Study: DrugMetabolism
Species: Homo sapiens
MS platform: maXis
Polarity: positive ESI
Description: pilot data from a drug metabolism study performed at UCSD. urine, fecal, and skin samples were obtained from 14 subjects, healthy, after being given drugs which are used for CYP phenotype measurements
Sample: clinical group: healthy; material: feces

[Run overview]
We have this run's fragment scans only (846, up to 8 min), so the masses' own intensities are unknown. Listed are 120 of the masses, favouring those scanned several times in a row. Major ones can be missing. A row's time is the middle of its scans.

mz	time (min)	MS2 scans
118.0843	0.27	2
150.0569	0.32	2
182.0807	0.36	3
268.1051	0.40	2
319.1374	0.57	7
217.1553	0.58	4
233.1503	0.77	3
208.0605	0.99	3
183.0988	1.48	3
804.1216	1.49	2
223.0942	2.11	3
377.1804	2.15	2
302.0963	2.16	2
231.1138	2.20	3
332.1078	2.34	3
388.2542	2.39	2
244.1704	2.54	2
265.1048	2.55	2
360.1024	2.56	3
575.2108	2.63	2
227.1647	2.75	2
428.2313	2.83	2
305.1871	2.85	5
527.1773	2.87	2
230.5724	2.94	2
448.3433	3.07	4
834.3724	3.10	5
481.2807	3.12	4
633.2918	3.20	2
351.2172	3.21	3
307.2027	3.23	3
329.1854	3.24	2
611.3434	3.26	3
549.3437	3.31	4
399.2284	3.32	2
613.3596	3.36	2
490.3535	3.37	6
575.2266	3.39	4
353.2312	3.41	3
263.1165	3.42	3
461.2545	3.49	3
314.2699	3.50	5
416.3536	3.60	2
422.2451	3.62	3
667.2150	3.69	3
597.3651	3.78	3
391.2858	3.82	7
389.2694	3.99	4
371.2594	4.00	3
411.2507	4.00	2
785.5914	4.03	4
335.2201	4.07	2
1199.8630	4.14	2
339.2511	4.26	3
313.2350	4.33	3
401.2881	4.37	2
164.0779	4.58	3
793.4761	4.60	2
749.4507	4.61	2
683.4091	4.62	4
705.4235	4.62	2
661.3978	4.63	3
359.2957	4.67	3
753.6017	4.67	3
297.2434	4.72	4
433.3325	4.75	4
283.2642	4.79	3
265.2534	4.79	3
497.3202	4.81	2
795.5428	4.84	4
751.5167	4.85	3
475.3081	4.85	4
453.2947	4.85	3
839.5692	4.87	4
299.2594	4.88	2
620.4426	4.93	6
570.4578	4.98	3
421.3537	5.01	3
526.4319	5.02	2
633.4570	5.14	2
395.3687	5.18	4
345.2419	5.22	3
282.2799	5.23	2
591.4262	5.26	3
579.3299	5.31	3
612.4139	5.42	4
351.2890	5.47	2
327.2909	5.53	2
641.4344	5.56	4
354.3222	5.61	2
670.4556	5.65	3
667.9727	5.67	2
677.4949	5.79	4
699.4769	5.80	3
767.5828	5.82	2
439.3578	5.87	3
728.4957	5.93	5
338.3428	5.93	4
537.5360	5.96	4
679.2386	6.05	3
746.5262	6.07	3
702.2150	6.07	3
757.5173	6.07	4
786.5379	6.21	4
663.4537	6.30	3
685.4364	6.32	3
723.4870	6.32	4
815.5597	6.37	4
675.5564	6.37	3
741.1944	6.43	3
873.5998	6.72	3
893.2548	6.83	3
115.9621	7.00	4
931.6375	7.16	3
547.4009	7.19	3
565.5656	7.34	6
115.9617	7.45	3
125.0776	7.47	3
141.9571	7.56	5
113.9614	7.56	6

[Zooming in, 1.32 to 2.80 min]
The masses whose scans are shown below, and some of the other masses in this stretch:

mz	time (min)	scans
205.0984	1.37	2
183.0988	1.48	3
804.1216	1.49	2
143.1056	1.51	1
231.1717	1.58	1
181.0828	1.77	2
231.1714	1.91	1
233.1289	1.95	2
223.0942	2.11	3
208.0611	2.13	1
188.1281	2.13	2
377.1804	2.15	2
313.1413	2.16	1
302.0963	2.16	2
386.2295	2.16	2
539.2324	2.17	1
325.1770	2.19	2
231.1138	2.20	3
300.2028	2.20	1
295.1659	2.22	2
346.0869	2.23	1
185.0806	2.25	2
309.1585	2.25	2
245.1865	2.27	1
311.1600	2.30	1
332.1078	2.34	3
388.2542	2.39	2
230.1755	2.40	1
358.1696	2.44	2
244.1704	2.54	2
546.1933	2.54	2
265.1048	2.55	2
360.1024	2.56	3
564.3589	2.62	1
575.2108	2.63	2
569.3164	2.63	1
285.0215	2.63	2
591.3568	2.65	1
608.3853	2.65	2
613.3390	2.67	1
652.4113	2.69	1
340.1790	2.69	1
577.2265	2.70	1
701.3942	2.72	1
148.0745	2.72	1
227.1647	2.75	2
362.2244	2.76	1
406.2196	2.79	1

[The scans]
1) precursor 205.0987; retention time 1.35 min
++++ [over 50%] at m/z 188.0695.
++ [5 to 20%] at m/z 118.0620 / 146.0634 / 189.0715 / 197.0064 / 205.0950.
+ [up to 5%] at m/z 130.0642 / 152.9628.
Tentatively Tryptophan, NC(Cc1c[nH]c2ccccc12)C(=O)O (C11H12N2O2, [M+H]+). This scan alone may not settle the call.
Peak assignments:
130.0642 = C9H8N+
188.0695 = C11H10NO2+
205.0950 = precursor
Structure candidates for C11H12N2O2 [M+H]+, most likely first:
Tryptophan, NC(Cc1c[nH]c2ccccc12)C(=O)O 70%
none of these 30%

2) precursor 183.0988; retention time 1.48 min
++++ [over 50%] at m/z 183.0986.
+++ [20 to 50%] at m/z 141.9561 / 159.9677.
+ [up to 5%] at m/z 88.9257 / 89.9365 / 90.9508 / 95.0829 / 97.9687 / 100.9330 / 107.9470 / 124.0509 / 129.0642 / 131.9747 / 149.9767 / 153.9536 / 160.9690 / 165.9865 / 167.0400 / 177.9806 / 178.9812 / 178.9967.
Likely inorganic or metal-containing ion.

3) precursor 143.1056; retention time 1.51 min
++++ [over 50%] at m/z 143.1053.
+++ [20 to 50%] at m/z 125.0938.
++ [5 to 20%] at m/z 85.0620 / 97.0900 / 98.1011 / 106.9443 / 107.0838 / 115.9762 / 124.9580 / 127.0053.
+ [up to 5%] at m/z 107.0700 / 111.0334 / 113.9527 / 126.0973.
Ion C8H15O2+, likely [M+H]+ of C8H14O2; structure open.

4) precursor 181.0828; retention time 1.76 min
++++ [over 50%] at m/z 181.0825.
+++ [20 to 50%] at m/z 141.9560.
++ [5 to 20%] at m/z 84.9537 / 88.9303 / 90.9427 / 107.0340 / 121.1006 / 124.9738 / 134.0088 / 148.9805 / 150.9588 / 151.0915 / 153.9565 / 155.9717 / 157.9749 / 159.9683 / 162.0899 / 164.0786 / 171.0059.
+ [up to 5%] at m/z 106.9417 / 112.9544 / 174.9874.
Likely inorganic or metal-containing ion. This scan alone may not settle the call.

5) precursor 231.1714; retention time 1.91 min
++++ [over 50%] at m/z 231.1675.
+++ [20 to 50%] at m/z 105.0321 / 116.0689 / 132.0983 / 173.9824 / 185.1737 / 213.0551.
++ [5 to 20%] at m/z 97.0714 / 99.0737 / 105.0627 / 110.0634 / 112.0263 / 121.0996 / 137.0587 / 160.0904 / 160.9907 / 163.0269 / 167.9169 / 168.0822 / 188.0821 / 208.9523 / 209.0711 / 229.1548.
Tentative composition C11H23N2O3+. This scan alone may not settle the call. Some main peaks are unassigned, so the spectrum may be mixed.

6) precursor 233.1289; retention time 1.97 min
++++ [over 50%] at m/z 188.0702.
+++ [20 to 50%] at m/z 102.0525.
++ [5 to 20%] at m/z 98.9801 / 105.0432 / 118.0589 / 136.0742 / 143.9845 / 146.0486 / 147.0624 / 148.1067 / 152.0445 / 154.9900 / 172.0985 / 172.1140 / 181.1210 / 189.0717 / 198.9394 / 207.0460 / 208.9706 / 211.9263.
Composition C13H17N2O2+; not identified further. This scan alone may not settle the call.

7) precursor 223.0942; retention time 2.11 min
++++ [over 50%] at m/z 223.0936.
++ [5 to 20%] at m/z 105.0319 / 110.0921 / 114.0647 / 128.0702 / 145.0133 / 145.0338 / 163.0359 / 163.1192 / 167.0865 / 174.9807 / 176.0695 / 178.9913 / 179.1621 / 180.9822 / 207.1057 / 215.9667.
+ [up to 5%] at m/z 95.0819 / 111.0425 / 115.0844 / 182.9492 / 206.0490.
Tentative composition C10H16NaO4+. This scan alone may not settle the call.

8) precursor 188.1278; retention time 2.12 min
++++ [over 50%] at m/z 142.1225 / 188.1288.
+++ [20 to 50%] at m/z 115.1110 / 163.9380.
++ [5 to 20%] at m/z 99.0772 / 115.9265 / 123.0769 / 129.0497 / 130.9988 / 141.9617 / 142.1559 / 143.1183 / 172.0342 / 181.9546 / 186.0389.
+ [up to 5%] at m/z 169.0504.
Ion C9H18NO3+, likely [M+H]+ of C9H17NO3; structure open.
Peak assignments:
115.1110 = C7H15O+
142.1225 = C8H16NO+
188.1288 = precursor

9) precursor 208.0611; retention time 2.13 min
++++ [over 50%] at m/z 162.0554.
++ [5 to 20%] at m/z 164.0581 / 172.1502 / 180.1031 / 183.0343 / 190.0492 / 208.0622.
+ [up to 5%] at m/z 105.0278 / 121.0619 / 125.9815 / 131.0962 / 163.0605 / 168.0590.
Ion C10H10NO4+, likely [M+H]+ of C10H9NO4; structure open. This scan alone may not settle the call.
Peak assignments:
125.9815 = C4NO4+
162.0554 = C9H8NO2+
190.0492 = C10H8NO3+

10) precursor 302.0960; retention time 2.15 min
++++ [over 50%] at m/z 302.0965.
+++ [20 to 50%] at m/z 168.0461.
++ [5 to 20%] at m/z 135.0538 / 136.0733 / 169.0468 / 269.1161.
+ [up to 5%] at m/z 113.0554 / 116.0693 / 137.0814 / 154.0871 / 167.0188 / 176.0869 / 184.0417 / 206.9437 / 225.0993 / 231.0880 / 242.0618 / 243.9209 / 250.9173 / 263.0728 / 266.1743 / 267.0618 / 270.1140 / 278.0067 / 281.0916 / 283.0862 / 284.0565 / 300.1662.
Tentative composition C15H16N3O2S+.
Peak assignments:
116.0693 = C5H10NO2+
135.0538 = C7H7N2O+
154.0871 = C8H12NO2+
168.0461 = C8H10NOS+
184.0417 = C8H10NO2S+
225.0993 = C14H13N2O+
242.0618 = C14H12NOS+
302.0965 = precursor
Structure candidates for C15H15N3O2S [M+H]+, most likely first:
COc1ccnc(CSc2nc3c(O)cccc3[nH]2)c1C (in silico) 11%
Cc1c[nH]c(CSc2nc3ccc(O)cc3[nH]2)c(C)c1=O 4%
none of these 85%

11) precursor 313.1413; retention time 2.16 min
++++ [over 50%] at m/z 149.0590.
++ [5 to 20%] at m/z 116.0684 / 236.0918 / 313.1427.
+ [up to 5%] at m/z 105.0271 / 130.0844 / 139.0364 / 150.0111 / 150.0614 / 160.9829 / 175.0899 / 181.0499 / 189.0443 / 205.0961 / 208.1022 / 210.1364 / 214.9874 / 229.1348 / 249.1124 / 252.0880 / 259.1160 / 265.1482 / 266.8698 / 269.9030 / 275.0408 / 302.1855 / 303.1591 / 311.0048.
Tentative composition C14H21N2O6+. This scan alone may not settle the call.
Peak assignments:
116.0684 = C5H10NO2+
130.0844 = C6H12NO2+
149.0590 = C9H9O2+
236.0918 = C12H14NO4+

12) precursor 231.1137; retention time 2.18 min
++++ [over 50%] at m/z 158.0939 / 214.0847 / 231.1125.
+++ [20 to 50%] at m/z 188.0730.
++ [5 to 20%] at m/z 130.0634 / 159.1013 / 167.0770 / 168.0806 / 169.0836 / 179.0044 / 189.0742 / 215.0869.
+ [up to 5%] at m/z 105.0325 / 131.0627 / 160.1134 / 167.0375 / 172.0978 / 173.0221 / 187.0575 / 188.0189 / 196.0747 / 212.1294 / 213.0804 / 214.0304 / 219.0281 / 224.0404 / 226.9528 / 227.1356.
Composition C13H15N2O2+; not identified further. This scan alone may not settle the call.

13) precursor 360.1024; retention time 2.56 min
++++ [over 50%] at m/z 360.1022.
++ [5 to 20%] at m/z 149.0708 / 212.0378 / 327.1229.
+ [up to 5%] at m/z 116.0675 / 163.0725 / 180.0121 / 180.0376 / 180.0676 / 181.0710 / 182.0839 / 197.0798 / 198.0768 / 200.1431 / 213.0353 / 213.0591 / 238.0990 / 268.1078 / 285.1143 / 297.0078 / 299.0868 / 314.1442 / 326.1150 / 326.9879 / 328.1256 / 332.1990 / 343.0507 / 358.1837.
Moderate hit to Omeprazole sulfide 5-carboxylic acid, COc1ccc2[nH]c(SCc3ncc(C(=O)O)c(OC)c3C)nc2c1; C17H17N3O4S as [M+H]+. The formula is firmer than the structure.
Peak assignments:
149.0708 = C8H9N2O+
212.0378 = C9H10NO3S+
326.1150 = C17H16N3O4+
360.1022 = precursor

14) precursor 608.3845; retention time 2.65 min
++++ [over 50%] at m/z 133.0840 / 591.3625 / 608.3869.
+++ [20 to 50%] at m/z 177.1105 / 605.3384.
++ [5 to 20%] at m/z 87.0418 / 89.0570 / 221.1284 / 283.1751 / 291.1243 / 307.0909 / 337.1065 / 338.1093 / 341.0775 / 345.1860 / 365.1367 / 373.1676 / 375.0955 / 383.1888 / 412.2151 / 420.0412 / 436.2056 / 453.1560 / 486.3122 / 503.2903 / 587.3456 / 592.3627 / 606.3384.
Composition C26H58NO14+; not identified further. This scan alone may not settle the call.

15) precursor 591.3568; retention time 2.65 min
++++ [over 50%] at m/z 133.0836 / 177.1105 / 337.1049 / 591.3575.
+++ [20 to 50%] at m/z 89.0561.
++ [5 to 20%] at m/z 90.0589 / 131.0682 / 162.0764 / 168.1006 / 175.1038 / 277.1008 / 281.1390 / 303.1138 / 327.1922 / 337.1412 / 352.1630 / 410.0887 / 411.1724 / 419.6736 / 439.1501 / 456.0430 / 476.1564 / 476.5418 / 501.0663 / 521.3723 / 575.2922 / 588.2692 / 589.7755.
Likely HO-PEG13-OH, OCCOCCOCCOCCOCCOCCOCCOCCOCCOCCOCCOCCOCCO (C26H54O14, [M+H]+).

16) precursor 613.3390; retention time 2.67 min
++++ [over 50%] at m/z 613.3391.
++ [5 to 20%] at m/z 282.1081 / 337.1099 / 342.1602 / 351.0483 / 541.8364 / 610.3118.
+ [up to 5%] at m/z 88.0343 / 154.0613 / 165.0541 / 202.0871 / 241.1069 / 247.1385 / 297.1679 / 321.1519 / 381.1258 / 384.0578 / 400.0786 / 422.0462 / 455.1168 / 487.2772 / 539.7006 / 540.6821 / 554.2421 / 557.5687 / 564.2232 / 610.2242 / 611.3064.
Elutes with scan 15, and the two masses fit one molecule, C26H54O14, as [M+H]+ there and [M+Na]+ here. That would make the ion C26H54NaO14+.

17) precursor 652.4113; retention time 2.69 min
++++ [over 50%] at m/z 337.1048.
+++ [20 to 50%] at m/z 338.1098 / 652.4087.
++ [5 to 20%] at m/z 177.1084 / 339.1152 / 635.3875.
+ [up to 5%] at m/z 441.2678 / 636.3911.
Tentative composition C28H62NO15+.

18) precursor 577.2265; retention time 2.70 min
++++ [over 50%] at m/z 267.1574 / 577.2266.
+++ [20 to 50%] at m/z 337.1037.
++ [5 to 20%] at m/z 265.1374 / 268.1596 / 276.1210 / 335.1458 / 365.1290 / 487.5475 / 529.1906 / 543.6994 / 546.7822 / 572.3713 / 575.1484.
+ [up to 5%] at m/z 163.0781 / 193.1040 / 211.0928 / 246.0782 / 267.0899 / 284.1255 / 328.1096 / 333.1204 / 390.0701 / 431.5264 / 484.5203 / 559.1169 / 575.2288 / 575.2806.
Tentatively Ssioriside, COc1cc(CC(CO)C(COC2OCC(O)C(O)C2O)Cc2cc(OC)c(O)c(OC)c2)cc(OC)c1O or a related isomer (C27H38O12, [M+Na]+). Another ion of the same compound would help confirm this.
Peak assignments:
211.0928 = C9H16NaO4+
265.1374 = C13H22NaO4+
337.1037 = C18H18NaO5+
577.2266 = precursor

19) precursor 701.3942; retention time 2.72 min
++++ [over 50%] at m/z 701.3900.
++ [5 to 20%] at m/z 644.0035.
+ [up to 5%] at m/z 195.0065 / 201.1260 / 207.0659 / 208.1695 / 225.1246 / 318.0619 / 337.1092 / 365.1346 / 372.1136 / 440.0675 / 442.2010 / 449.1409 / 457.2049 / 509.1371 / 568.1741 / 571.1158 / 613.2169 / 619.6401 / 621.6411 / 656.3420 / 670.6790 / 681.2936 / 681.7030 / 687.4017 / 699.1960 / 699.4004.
Composition C30H62NaO16+; not identified further. Another ion of the same compound would help confirm this.

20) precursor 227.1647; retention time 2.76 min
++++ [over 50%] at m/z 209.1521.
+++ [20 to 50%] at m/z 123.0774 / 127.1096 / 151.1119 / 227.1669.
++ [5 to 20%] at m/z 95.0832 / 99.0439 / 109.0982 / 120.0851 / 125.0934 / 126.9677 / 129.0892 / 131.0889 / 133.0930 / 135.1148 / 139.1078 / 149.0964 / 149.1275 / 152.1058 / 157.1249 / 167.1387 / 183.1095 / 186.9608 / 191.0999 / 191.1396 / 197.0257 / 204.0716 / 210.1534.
Ion C13H23O3+, likely [M+H]+ of C13H22O3; structure open.
Peak assignments:
99.0439 = C5H7O2+
127.1096 = C8H15O+
129.0892 = C7H13O2+
135.1148 = C10H15+
149.0964 = C10H13O+
151.1119 = C10H15O+
209.1521 = C13H21O2+

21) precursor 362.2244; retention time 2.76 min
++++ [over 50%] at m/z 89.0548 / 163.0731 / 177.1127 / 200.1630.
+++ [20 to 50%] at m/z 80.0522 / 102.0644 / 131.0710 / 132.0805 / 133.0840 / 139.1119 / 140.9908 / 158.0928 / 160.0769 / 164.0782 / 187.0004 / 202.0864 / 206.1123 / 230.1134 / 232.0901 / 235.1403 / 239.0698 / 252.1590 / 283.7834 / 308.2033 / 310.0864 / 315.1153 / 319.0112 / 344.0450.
Low-mass fragments fit 132.0805 C9H10N+, 102.0644 C3H8N3O+.

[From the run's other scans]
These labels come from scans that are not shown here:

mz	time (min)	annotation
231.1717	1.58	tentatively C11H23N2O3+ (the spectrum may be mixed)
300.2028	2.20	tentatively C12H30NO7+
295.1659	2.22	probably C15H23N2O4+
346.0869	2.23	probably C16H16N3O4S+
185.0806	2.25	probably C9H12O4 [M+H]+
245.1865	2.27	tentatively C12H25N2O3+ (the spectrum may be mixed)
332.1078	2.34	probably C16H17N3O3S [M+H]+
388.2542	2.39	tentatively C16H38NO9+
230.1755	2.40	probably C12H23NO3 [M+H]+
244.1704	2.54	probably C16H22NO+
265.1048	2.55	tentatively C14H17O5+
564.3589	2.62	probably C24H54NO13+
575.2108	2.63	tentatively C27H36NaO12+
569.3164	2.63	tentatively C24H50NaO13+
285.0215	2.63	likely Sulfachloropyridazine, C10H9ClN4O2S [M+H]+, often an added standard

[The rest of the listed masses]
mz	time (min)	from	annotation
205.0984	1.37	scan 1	tentatively Tryptophan, C11H12N2O2 [M+H]+
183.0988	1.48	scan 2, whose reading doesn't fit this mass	no label
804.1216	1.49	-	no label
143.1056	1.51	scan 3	probably C8H14O2 [M+H]+
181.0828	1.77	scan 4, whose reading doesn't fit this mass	no label
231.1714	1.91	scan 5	tentatively C11H23N2O3+ (the spectrum may be mixed)
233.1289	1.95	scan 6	probably C13H17N2O2+
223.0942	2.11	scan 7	tentatively C10H16NaO4+
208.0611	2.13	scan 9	probably C10H9NO4 [M+H]+
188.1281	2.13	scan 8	probably C9H17NO3 [M+H]+
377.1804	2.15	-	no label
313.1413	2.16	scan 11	tentatively C14H21N2O6+
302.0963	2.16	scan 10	tentatively C15H16N3O2S+
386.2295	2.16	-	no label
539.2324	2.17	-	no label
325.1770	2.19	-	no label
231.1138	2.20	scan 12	probably C13H15N2O2+
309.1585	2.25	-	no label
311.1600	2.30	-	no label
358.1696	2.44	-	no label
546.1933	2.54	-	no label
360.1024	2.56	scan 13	tentatively Omeprazole sulfide 5-carboxylic acid or an isomer, C17H17N3O4S [M+H]+
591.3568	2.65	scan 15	likely HO-PEG13-OH, C26H54O14 [M+H]+, usually a lab contaminant
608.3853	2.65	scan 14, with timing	probably [M+NH4]+ of the molecule that gives 591.3568 (likely HO-PEG13-OH), usually a lab contaminant
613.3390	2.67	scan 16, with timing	probably [M+Na]+ of the molecule that gives 591.3568 (likely HO-PEG13-OH), usually a lab contaminant
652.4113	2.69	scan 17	tentatively C28H62NO15+
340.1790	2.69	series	likely a PEG-type polymer or detergent, one of a series 44.026 Da apart in neutral mass
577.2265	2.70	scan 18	tentatively Ssioriside or an isomer, C27H38O12 [M+Na]+
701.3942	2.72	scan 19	probably C30H62NaO16+
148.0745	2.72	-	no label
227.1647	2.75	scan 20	probably C13H22O3 [M+H]+
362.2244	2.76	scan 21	no label
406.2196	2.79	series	likely a PEG-type polymer or detergent, one of a series 44.026 Da apart in neutral mass

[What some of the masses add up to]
- At 2.65 min, 3 masses probably come from one molecule, likely HO-PEG13-OH (C26H54O14), usually a lab contaminant: 591.3568 [M+H]+, 613.3390 [M+Na]+ and 608.3853 [M+NH4]+.